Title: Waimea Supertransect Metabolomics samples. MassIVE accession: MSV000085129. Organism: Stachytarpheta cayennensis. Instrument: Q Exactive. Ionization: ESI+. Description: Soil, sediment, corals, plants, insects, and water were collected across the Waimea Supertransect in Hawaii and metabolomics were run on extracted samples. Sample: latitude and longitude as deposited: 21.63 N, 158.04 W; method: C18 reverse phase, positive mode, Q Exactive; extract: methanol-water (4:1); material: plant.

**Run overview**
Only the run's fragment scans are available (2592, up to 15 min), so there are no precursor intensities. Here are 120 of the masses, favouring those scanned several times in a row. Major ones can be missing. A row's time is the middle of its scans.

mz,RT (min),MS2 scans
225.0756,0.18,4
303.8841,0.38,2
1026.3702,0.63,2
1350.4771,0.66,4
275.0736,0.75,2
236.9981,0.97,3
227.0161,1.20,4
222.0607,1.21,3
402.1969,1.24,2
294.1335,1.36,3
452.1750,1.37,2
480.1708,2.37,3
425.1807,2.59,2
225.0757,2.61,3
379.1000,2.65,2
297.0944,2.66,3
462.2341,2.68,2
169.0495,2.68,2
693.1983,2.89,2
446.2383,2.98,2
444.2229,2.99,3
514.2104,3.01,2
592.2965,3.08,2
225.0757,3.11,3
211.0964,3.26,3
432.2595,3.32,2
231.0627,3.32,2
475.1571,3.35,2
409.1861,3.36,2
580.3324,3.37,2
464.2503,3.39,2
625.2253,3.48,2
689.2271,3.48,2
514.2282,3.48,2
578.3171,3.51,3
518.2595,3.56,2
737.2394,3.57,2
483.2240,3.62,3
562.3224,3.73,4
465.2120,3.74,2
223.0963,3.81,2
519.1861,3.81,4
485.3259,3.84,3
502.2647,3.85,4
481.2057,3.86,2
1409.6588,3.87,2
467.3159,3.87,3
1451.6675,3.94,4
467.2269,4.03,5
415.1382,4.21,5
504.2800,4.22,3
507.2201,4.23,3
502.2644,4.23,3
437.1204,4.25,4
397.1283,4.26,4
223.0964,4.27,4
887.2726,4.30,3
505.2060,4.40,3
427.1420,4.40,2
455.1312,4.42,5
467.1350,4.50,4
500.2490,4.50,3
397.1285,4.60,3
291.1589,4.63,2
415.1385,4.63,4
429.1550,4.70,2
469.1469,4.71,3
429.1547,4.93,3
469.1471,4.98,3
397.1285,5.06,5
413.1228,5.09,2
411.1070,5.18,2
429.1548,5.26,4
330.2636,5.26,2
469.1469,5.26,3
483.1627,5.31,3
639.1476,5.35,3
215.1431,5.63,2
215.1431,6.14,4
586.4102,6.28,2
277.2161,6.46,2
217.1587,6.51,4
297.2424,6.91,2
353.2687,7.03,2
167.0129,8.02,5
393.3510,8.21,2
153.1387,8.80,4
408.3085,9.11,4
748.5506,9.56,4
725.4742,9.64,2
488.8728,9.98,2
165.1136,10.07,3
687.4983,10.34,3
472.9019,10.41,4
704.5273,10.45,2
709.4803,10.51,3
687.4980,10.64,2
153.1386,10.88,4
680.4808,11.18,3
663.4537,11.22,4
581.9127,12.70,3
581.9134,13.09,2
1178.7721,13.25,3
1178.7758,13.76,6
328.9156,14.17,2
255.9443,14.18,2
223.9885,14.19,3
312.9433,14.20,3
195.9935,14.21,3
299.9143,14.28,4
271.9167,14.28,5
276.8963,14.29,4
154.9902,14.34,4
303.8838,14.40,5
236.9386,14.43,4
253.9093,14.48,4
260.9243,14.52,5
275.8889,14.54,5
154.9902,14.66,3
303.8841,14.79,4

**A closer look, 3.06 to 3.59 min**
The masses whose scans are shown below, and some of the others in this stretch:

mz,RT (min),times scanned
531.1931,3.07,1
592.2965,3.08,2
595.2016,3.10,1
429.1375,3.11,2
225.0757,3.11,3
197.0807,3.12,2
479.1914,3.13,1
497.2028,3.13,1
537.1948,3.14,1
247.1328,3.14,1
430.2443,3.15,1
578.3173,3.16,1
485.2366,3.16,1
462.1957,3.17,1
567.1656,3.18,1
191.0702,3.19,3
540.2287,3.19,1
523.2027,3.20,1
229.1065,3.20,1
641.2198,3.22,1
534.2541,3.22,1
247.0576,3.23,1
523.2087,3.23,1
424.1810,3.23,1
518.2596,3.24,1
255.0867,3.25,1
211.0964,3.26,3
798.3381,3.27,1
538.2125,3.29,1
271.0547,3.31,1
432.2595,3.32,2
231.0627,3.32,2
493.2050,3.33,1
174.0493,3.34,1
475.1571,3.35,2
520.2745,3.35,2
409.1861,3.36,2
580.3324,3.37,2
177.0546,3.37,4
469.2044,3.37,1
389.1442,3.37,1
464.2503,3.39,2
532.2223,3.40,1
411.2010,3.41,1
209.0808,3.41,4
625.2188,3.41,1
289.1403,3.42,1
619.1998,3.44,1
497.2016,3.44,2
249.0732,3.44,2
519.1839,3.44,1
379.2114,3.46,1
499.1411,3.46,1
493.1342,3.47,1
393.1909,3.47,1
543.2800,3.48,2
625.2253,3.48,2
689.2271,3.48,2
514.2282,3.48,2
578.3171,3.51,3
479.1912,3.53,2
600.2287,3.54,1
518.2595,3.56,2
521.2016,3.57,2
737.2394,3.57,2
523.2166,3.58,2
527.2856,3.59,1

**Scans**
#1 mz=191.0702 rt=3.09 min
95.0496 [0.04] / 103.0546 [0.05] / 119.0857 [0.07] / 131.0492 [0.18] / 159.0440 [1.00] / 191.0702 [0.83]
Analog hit: Sinapyl alcohol | COc1cc(C=CCO)cc(OC)c1O | [M+H-H2O]+ | delta -2.0157 | -H2. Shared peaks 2, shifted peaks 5. That gives C11H11O3+. The link is tentative.
Assigned peaks:
  95.0496 C6H7O+ loss of C5H4O2
  103.0546 C8H7+ loss of C3H4O3
  119.0857 C9H11+ loss of C2O3
  131.0492 C9H7O+ loss of C2H4O2
  159.0440 C10H7O2+ loss of CH4O
  191.0702 C11H11O3+ precursor

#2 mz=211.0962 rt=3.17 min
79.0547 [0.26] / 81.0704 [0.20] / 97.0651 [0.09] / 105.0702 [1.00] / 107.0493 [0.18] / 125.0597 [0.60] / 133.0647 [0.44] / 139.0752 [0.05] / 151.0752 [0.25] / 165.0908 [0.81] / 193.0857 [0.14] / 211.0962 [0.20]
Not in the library, but it fragments like 1-acetyl-2,4-dimethoxybenzene (COc1ccc(C(C)=O)c(OC)c1) offset by +30.0106 = +CH2O. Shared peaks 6, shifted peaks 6. Formula C11H14O4, [M+H]+. Treat the relationship as a lead only.
Assigned peaks:
  79.0547 C6H7+
  105.0702 C8H9+
  107.0493 C7H7O+
  125.0597 C7H9O2+ loss of C4H6O2
  133.0647 C9H9O+ loss of C2H6O3
  139.0752 C8H11O2+ loss of C3H4O2
  151.0752 C9H11O2+ loss of C2H4O2
  165.0908 C10H13O2+ loss of CH2O2
  193.0857 C11H13O3+ loss of H2O
  211.0962 C11H15O4+ precursor

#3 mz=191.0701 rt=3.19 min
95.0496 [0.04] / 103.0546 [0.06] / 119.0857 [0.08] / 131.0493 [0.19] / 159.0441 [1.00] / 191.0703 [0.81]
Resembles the [M+H-H2O]+ spectrum of Sinapyl alcohol (COc1cc(C=CCO)cc(OC)c1O, m/z 193.0859); the precursor differs by -H2. (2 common, 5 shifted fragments) Ion formula C11H11O3+. The link is tentative.
Assigned peaks:
  95.0496 C6H7O+ loss of C5H4O2
  103.0546 C8H7+ loss of C3H4O3
  119.0857 C9H11+ loss of C2O3
  131.0493 C9H7O+ loss of C2H4O2
  159.0441 C10H7O2+ loss of CH4O
  191.0703 C11H11O3+ precursor

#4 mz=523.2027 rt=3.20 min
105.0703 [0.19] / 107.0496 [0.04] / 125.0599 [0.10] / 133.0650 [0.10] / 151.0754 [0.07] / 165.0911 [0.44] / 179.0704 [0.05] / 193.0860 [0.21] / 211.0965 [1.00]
Composition C22H35O14+; not identified further.
Assigned peaks:
  105.0703 C8H9+
  107.0496 C7H7O+
  125.0599 C7H9O2+
  133.0650 C9H9O+
  151.0754 C9H11O2+
  165.0911 C10H13O2+
  179.0704 C10H11O3+
  193.0860 C11H13O3+
  211.0965 C11H15O4+

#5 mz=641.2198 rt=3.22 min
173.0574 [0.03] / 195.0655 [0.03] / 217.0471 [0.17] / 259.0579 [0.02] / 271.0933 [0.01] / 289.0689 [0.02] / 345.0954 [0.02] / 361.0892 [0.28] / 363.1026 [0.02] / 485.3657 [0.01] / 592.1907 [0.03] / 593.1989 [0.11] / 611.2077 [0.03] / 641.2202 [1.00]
Tentative composition C31H38NaO13+.
Assigned peaks:
  173.0574 C9H10NaO2+
  195.0655 C10H11O4+
  217.0471 C10H10NaO4+
  259.0579 C12H12NaO5+
  289.0689 C13H14NaO6+
  345.0954 C16H18NaO7+
  361.0892 C16H18NaO8+
  593.1989 C30H34NaO11+ loss of CH4O2
  641.2202 C31H38NaO13+ precursor

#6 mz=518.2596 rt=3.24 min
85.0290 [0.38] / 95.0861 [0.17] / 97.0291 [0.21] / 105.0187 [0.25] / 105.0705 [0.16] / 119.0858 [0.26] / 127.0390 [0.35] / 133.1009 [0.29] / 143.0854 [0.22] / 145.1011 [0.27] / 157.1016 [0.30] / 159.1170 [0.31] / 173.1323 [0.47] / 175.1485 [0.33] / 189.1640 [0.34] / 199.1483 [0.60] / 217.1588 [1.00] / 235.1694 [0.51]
Likely formula C24H36O11 ([M+NH4]+, ion C24H40NO11+).
Assigned peaks:
  85.0290 C4H5O2+
  95.0861 C7H11+
  97.0291 C5H5O2+
  105.0187 C3H5O4+
  105.0705 C8H9+
  119.0858 C9H11+
  127.0390 C6H7O3+
  133.1009 C10H13+
  143.0854 C11H11+
  145.1011 C11H13+
  157.1016 C12H13+
  159.1170 C12H15+
  173.1323 C13H17+
  175.1485 C13H19+
  189.1640 C14H21+
  199.1483 C15H19+
  217.1588 C15H21O+
  235.1694 C15H23O2+

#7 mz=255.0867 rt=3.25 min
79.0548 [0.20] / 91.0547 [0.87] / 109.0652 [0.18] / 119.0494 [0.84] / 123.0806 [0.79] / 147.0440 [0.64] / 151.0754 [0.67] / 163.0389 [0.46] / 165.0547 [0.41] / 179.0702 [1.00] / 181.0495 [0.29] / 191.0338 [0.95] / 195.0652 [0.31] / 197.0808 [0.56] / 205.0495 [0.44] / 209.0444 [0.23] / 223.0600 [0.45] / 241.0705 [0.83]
Likely formula C12H14O6 ([M+H]+, ion C12H15O6+).
Assigned peaks:
  79.0548 C6H7+
  91.0547 C7H7+
  109.0652 C7H9O+
  119.0494 C8H7O+
  123.0806 C8H11O+
  147.0440 C9H7O2+
  151.0754 C9H11O2+
  163.0389 C9H7O3+ loss of C3H8O3
  165.0547 C9H9O3+ loss of C3H6O3
  179.0702 C10H11O3+ loss of C2H4O3
  181.0495 C9H9O4+ loss of C3H6O2
  191.0338 C10H7O4+
  195.0652 C10H11O4+ loss of C2H4O2
  197.0808 C10H13O4+ loss of C2H2O2
  205.0495 C11H9O4+
  209.0444 C10H9O5+ loss of C2H6O
  223.0600 C11H11O5+ loss of CH4O
  241.0705 C11H13O6+ loss of CH2

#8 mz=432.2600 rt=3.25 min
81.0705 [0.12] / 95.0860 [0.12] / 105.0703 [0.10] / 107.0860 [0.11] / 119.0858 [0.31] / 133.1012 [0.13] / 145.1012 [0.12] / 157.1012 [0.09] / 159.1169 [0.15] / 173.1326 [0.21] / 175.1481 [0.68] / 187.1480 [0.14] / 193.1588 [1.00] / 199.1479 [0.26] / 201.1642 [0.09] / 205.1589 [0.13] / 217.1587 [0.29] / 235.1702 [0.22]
Likely formula C21H34O8 ([M+NH4]+, ion C21H38NO8+).
Assigned peaks:
  81.0705 C6H9+
  95.0860 C7H11+
  105.0703 C8H9+
  107.0860 C8H11+
  119.0858 C9H11+
  133.1012 C10H13+
  145.1012 C11H13+
  157.1012 C12H13+
  159.1169 C12H15+
  173.1326 C13H17+
  175.1481 C13H19+
  187.1480 C14H19+
  193.1588 C13H21O+
  199.1479 C15H19+
  201.1642 C15H21+
  205.1589 C14H21O+
  217.1587 C15H21O+
  235.1702 C15H23O2+

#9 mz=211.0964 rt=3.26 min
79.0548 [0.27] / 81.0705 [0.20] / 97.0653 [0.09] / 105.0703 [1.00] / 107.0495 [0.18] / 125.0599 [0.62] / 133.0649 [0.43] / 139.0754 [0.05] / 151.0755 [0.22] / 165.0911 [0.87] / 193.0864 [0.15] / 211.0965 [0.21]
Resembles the [M+H]+ spectrum of 1-acetyl-2,4-dimethoxybenzene (COc1ccc(C(C)=O)c(OC)c1, m/z 181.0859); the precursor differs by +CH2O. (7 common, 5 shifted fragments) Likely C11H14O4, observed as [M+H]+. The link is tentative.
Assigned peaks:
  79.0548 C6H7+
  105.0703 C8H9+
  107.0495 C7H7O+
  125.0599 C7H9O2+ loss of C4H6O2
  133.0649 C9H9O+ loss of C2H6O3
  139.0754 C8H11O2+ loss of C3H4O2
  151.0755 C9H11O2+ loss of C2H4O2
  165.0911 C10H13O2+ loss of CH2O2
  193.0864 C11H13O3+ loss of H2O
  211.0965 C11H15O4+ precursor

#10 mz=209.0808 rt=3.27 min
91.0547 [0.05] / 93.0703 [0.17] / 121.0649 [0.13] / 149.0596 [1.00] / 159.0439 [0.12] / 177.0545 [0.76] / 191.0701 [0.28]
Composition C11H13O4+; not identified further.
Assigned peaks:
  91.0547 C7H7+
  93.0703 C7H9+
  121.0649 C8H9O+ loss of C3H4O3
  149.0596 C9H9O2+ loss of C2H4O2
  159.0439 C10H7O2+
  177.0545 C10H9O3+ loss of CH4O
  191.0701 C11H11O3+ loss of H2O

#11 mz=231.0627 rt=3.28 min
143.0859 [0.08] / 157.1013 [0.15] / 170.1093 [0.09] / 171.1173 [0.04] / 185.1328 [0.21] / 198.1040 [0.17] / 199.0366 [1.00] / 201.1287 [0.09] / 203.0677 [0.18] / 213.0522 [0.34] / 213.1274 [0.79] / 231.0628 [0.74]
Likely formula C11H12O4 ([M+Na]+, ion C11H12NaO4+). This scan alone may not settle the call.
Assigned peaks:
  199.0366 C10H8NaO3+ loss of CH4O
  203.0677 C10H12NaO3+ loss of CO
  213.0522 C11H10NaO3+ loss of H2O
  231.0628 C11H12NaO4+ precursor

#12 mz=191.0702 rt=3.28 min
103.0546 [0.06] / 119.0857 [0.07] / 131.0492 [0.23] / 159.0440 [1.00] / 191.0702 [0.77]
Composition C11H11O3+; not identified further.
Assigned peaks:
  103.0546 C8H7+ loss of C3H4O3
  119.0857 C9H11+ loss of C2O3
  131.0492 C9H7O+ loss of C2H4O2
  159.0440 C10H7O2+ loss of CH4O
  191.0702 C11H11O3+ precursor

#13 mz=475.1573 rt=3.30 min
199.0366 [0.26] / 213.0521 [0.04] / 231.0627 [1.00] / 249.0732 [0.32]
Composition C22H28NaO10+; not identified further. Class: Prenol lipids.
Assigned peaks:
  199.0366 C10H8NaO3+
  213.0521 C11H10NaO3+
  231.0627 C11H12NaO4+
  249.0732 C11H14NaO5+

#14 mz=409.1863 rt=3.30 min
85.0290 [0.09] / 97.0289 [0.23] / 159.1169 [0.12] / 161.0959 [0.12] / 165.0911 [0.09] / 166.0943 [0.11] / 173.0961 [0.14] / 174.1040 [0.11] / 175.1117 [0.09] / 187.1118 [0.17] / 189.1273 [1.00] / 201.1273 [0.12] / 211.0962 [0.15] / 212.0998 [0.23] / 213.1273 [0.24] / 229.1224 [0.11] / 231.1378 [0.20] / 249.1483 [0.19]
Tentative composition C21H29O8+. This scan alone may not settle the call.
Assigned peaks:
  85.0290 C4H5O2+
  97.0289 C5H5O2+
  159.1169 C12H15+
  161.0959 C11H13O+
  165.0911 C10H13O2+
  173.0961 C12H13O+
  174.1040 C12H14O+•
  175.1117 C12H15O+
  187.1118 C13H15O+
  189.1273 C13H17O+
  201.1273 C14H17O+
  211.0962 C11H15O4+
  213.1273 C15H17O+
  229.1224 C15H17O2+
  231.1378 C15H19O2+
  249.1483 C15H21O3+

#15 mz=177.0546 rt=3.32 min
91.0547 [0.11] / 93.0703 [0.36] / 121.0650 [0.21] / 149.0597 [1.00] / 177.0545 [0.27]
Composition C10H9O3+; not identified further. Class: Benzofurans.
Assigned peaks:
  91.0547 C7H7+ loss of C3H2O3
  93.0703 C7H9+ loss of C3O3
  121.0650 C8H9O+ loss of C2O2
  149.0597 C9H9O2+ loss of CO
  177.0545 C10H9O3+ precursor

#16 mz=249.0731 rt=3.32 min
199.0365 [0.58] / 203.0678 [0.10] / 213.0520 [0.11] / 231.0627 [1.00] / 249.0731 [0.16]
[M+Na]+ of C11H14O5; best candidate, uncertain: Genipin, COC(=O)C1=COC(O)C2C(CO)=CCC12. Class: Prenol lipids.
Possible structures for C11H14O5 [M+Na]+ (probability):
  0.58 Genipin, COC(=O)C1=COC(O)C2C(CO)=CCC12
  0.07 COC(=O)C1=C2CCC(C)=C2C(O)OC1O
  0.35 not listed
Assigned peaks:
  203.0678 C10H12NaO3+ loss of CH2O2
  231.0627 C11H12NaO4+ loss of H2O
  249.0731 C11H14NaO5+ precursor

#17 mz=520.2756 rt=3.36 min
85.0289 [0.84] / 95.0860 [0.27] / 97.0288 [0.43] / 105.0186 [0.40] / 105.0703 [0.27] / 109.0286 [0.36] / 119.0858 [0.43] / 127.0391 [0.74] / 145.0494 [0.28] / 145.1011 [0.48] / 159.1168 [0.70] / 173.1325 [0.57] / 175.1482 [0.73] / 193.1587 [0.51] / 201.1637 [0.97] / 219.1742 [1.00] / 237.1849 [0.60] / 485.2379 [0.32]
Likely formula C24H38O11 ([M+NH4]+, ion C24H42NO11+).
Assigned peaks:
  85.0289 C4H5O2+
  95.0860 C7H11+
  97.0288 C5H5O2+
  105.0186 C3H5O4+
  105.0703 C8H9+
  109.0286 C6H5O2+
  119.0858 C9H11+
  127.0391 C6H7O3+
  145.0494 C6H9O4+
  145.1011 C11H13+
  159.1168 C12H15+
  173.1325 C13H17+
  175.1482 C13H19+
  193.1587 C13H21O+
  201.1637 C15H21+
  219.1742 C15H23O+
  237.1849 C15H25O2+
  485.2379 C24H37O10+ loss of H2O + NH3

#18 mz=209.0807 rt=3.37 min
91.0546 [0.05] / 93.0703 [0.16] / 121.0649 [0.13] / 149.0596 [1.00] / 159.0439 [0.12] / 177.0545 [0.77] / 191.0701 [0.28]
Composition C11H13O4+; not identified further.
Assigned peaks:
  91.0546 C7H7+
  93.0703 C7H9+
  121.0649 C8H9O+ loss of C3H4O3
  149.0596 C9H9O2+ loss of C2H4O2
  159.0439 C10H7O2+
  177.0545 C10H9O3+ loss of CH4O
  191.0701 C11H11O3+ loss of H2O

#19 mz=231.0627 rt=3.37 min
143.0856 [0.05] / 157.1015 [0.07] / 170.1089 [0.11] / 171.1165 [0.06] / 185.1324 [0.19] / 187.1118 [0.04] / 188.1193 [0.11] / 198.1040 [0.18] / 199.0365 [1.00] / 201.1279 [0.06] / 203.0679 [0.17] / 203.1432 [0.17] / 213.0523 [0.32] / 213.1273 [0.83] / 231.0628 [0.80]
Likely formula C11H12O4 ([M+Na]+, ion C11H12NaO4+).

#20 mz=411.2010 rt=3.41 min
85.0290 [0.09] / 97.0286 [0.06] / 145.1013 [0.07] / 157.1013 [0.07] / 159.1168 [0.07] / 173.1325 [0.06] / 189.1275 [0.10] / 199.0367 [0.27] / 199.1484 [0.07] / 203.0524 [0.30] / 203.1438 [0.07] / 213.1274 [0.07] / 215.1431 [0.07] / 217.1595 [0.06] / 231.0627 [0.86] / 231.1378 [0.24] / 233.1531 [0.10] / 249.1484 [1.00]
Composition C21H31O8+; not identified further. This scan alone may not settle the call.

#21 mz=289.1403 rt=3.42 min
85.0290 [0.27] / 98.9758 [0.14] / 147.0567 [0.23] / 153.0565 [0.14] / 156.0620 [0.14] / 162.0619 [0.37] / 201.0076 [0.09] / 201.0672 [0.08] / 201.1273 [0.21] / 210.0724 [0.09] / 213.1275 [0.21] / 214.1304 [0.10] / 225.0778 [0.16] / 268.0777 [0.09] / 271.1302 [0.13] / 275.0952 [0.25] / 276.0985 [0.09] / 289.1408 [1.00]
Tentative composition C15H22NaO4+. Another ion of the same compound would help confirm this.

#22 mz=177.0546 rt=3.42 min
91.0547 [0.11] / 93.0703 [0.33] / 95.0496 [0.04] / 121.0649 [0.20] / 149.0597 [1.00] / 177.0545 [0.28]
Composition C10H9O3+; not identified further. Class: Benzofurans.
Assigned peaks:
  91.0547 C7H7+ loss of C3H2O3
  93.0703 C7H9+ loss of C3O3
  95.0496 C6H7O+ loss of C4H2O2
  121.0649 C8H9O+ loss of C2O2
  149.0597 C9H9O2+ loss of CO
  177.0545 C10H9O3+ precursor

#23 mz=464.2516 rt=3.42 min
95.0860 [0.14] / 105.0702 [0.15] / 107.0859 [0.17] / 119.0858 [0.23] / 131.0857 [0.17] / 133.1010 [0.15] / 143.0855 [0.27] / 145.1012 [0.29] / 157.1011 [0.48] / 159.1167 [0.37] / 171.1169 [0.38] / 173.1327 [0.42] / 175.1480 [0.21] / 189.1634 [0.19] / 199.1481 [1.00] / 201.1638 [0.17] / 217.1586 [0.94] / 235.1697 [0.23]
By mass alone: 173.1327 C13H17+, 171.1169 C13H15+, 159.1167 C12H15+, 157.1011 C12H13+, 145.1012 C11H13+, 143.0855 C11H11+, 133.1010 C10H13+, 131.0857 C10H11+, 119.0858 C9H11+, 107.0859 C8H11+, 105.0702 C8H9+, 95.0860 C7H11+. Tentative formulas, best first: C25H35N3NaO4+ 0.09.

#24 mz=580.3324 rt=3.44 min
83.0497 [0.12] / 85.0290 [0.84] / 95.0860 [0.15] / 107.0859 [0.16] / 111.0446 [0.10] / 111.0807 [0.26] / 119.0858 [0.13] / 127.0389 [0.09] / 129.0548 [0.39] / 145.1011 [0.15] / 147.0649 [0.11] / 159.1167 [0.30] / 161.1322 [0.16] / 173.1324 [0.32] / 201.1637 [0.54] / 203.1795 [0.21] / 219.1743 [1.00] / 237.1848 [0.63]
Likely formula C27H46O12 ([M+NH4]+, ion C27H50NO12+).
Assigned peaks:
  83.0497 C5H7O+
  85.0290 C4H5O2+
  95.0860 C7H11+
  107.0859 C8H11+
  111.0446 C6H7O2+
  111.0807 C7H11O+
  119.0858 C9H11+
  127.0389 C6H7O3+
  129.0548 C6H9O3+
  145.1011 C11H13+
  147.0649 C6H11O4+
  159.1167 C12H15+
  161.1322 C12H17+
  173.1324 C13H17+
  201.1637 C15H21+
  203.1795 C15H23+
  219.1743 C15H23O+
  237.1848 C15H25O2+

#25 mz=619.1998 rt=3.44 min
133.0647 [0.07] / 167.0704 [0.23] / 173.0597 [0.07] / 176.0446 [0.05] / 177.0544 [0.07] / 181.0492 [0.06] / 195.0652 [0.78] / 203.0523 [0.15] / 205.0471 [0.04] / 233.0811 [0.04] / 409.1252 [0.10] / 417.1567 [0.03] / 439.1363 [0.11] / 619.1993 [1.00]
Likely formula C28H36O14 ([M+Na]+, ion C28H36NaO14+).
Possible structures for C28H36O14 [M+Na]+ (probability):
  0.18 COc1cc(C2OCC3(OC4OC(CO)C(O)C(O)C4O)C(c4cc(OC)c(O)c(OC)c4)OCC23)cc(OC)c1O
  0.82 not listed
Assigned peaks:
  133.0647 C9H9O+
  167.0704 C9H11O3+
  173.0597 C11H9O2+
  177.0544 C10H9O3+
  181.0492 C9H9O4+
  195.0652 C10H11O4+
  203.0523 C6H12NaO6+
  205.0471 C9H10NaO4+
  233.0811 C13H13O4+
  409.1252 C21H22NaO7+
  439.1363 C22H24NaO8+
  619.1993 C28H36NaO14+ precursor

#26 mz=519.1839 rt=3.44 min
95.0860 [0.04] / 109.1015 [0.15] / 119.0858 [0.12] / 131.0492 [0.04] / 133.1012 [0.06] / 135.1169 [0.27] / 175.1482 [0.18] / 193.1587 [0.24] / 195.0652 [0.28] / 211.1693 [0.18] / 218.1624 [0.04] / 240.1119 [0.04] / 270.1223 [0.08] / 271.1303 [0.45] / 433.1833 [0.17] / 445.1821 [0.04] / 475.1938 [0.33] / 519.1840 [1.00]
Likely formula C24H32O11 ([M+Na]+, ion C24H32NaO11+).
Assigned peaks:
  95.0860 C7H11+
  109.1015 C8H13+
  119.0858 C9H11+
  131.0492 C9H7O+
  133.1012 C10H13+
  135.1169 C10H15+
  175.1482 C13H19+
  193.1587 C13H21O+
  195.0652 C10H11O4+
  211.1693 C13H23O2+
  270.1223 C15H19NaO3+•
  271.1303 C15H20NaO3+
  433.1833 C21H30NaO8+ loss of C3H2O3
  475.1938 C23H32NaO9+ loss of CO2
  519.1840 C24H32NaO11+ precursor

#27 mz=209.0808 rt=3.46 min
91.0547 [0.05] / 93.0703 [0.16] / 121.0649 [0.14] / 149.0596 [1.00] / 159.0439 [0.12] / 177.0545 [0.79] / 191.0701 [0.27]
Composition C11H13O4+; not identified further.
Assigned peaks:
  91.0547 C7H7+
  93.0703 C7H9+
  121.0649 C8H9O+ loss of C3H4O3
  149.0596 C9H9O2+ loss of C2H4O2
  159.0439 C10H7O2+
  177.0545 C10H9O3+ loss of CH4O
  191.0701 C11H11O3+ loss of H2O

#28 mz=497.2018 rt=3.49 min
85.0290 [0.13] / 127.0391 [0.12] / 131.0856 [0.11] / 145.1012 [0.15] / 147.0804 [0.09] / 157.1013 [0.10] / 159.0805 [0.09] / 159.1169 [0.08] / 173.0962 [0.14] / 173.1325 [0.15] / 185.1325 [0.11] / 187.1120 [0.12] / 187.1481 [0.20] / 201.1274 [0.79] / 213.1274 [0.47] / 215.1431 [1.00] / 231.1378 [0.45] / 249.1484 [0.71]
Appears at about the same time as scan 26, and together they fit one molecule, C24H32O11, as [M+Na]+ there and [M+H]+ here. The ion is then C24H33O11+.
Assigned peaks:
  85.0290 C4H5O2+
  127.0391 C6H7O3+
  131.0856 C10H11+
  145.1012 C11H13+
  147.0804 C10H11O+
  157.1013 C12H13+
  159.0805 C11H11O+
  159.1169 C12H15+
  173.0962 C12H13O+
  173.1325 C13H17+
  185.1325 C14H17+
  187.1120 C13H15O+
  187.1481 C14H19+
  201.1274 C14H17O+
  213.1274 C15H17O+
  215.1431 C15H19O+
  231.1378 C15H19O2+
  249.1484 C15H21O3+

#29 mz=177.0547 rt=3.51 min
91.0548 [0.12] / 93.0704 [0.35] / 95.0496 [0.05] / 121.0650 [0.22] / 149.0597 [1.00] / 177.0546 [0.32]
Composition C10H9O3+; not identified further. Class: Benzofurans.
Assigned peaks:
  91.0548 C7H7+ loss of C3H2O3
  93.0704 C7H9+ loss of C3O3
  95.0496 C6H7O+ loss of C4H2O2
  121.0650 C8H9O+ loss of C2O2
  149.0597 C9H9O2+ loss of CO
  177.0546 C10H9O3+ precursor

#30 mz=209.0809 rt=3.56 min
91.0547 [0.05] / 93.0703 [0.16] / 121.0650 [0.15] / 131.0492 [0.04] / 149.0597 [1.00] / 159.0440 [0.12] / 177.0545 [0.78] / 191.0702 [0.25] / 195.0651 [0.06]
Composition C11H13O4+; not identified further.
Assigned peaks:
  91.0547 C7H7+
  93.0703 C7H9+
  121.0650 C8H9O+ loss of C3H4O3
  131.0492 C9H7O+ loss of C2H6O3
  149.0597 C9H9O2+ loss of C2H4O2
  159.0440 C10H7O2+
  177.0545 C10H9O3+ loss of CH4O
  191.0702 C11H11O3+ loss of H2O
  195.0651 C10H11O4+ loss of CH2

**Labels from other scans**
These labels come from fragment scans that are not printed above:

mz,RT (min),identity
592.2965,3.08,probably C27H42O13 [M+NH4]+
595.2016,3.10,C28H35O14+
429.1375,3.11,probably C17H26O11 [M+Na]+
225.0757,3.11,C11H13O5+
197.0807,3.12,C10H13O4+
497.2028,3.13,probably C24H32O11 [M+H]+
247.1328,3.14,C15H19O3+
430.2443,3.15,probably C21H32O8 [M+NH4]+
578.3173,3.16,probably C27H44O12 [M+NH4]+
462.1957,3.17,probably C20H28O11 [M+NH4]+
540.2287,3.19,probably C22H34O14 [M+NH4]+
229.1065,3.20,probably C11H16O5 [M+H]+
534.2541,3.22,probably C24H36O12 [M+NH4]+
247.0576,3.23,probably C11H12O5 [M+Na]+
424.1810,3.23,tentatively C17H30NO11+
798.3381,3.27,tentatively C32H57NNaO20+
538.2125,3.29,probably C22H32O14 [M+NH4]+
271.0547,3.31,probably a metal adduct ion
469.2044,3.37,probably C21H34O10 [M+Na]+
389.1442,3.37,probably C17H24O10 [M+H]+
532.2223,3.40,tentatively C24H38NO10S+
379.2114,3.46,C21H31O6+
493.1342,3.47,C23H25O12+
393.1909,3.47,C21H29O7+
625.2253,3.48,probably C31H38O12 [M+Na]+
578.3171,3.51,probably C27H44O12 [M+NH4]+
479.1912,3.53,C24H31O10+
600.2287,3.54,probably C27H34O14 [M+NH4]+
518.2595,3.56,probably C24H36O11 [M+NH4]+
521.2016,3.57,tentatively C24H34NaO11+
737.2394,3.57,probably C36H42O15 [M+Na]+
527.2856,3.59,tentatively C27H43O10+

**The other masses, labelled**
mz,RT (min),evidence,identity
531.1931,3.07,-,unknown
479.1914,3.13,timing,probably [M+H-H2O]+ of the molecule that gives 497.2028 (C24H32O11)
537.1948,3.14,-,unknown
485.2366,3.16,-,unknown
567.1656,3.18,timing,probably [M+2Na-H]+ of the molecule that gives 540.2287 (C22H34O14)
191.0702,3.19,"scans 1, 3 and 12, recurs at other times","C11H11O3+ (perhaps background, or a peak's tail)"
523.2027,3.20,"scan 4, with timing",probably [M+H]+ of the molecule that gives 540.2287 (C22H34O14)
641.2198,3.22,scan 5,tentatively C31H38NaO13+
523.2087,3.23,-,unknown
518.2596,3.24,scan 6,probably C24H36O11 [M+NH4]+
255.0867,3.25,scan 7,probably C12H14O6 [M+H]+
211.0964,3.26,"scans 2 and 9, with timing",probably [M+H-H2O]+ of the molecule that gives 229.1065 (C11H16O5)
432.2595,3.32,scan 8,probably C21H34O8 [M+NH4]+
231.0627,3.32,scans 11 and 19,probably C11H12O4 [M+Na]+
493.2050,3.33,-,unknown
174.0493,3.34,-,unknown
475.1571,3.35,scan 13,C22H28NaO10+
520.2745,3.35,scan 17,probably C24H38O11 [M+NH4]+
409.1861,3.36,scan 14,tentatively C21H29O8+
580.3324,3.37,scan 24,probably C27H46O12 [M+NH4]+
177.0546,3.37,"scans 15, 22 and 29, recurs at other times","C10H9O3+ (perhaps background, or a peak's tail)"
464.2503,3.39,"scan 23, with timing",probably [M+NH4]+ of the molecule that gives 469.2044 (C21H34O10)
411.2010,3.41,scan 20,probably C21H31O8+
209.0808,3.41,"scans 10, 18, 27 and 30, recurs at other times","C11H13O4+ (perhaps background, or a peak's tail)"
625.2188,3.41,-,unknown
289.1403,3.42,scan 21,tentatively C15H22NaO4+
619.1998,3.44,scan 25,probably C28H36O14 [M+Na]+
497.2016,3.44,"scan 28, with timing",probably [M+H]+ of the molecule that gives 519.1839 (C24H32O11)
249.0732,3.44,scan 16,"tentatively Genipin, C11H14O5 [M+Na]+"
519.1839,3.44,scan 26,probably C24H32O11 [M+Na]+
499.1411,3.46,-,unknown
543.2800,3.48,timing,probably [M+H-H2O]+ of the molecule that gives 578.3171 (C27H44O12)
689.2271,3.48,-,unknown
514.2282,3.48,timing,probably [M+NH4]+ of the molecule that gives 519.1839 (C24H32O11)
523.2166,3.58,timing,probably [M+Na]+ of the molecule that gives 518.2595 (C24H36O11)

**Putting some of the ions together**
- At 3.13 min, 2 masses probably come from one molecule, C24H32O11: 497.2028 [M+H]+ and 479.1914 [M+H-H2O]+.
- At 3.19 min, 3 masses probably come from one molecule, C22H34O14: 540.2287 [M+NH4]+, 523.2027 [M+H]+ and 567.1656 [M+2Na-H]+.
- At 3.20 min, 2 masses probably come from one molecule, C11H16O5: 229.1065 [M+H]+ and 211.0964 [M+H-H2O]+.
- At 3.37 min, 2 masses probably come from one molecule, C21H34O10: 469.2044 [M+Na]+ and 464.2503 [M+NH4]+.
- At 3.44 min, 3 masses probably come from one molecule, C24H32O11: 519.1839 [M+Na]+, 497.2016 [M+H]+ and 514.2282 [M+NH4]+.
- At 3.51 min, 2 masses probably come from one molecule, C27H44O12: 578.3171 [M+NH4]+ and 543.2800 [M+H-H2O]+.
- At 3.56 min, 2 masses probably come from one molecule, C24H36O11: 518.2595 [M+NH4]+ and 523.2166 [M+Na]+.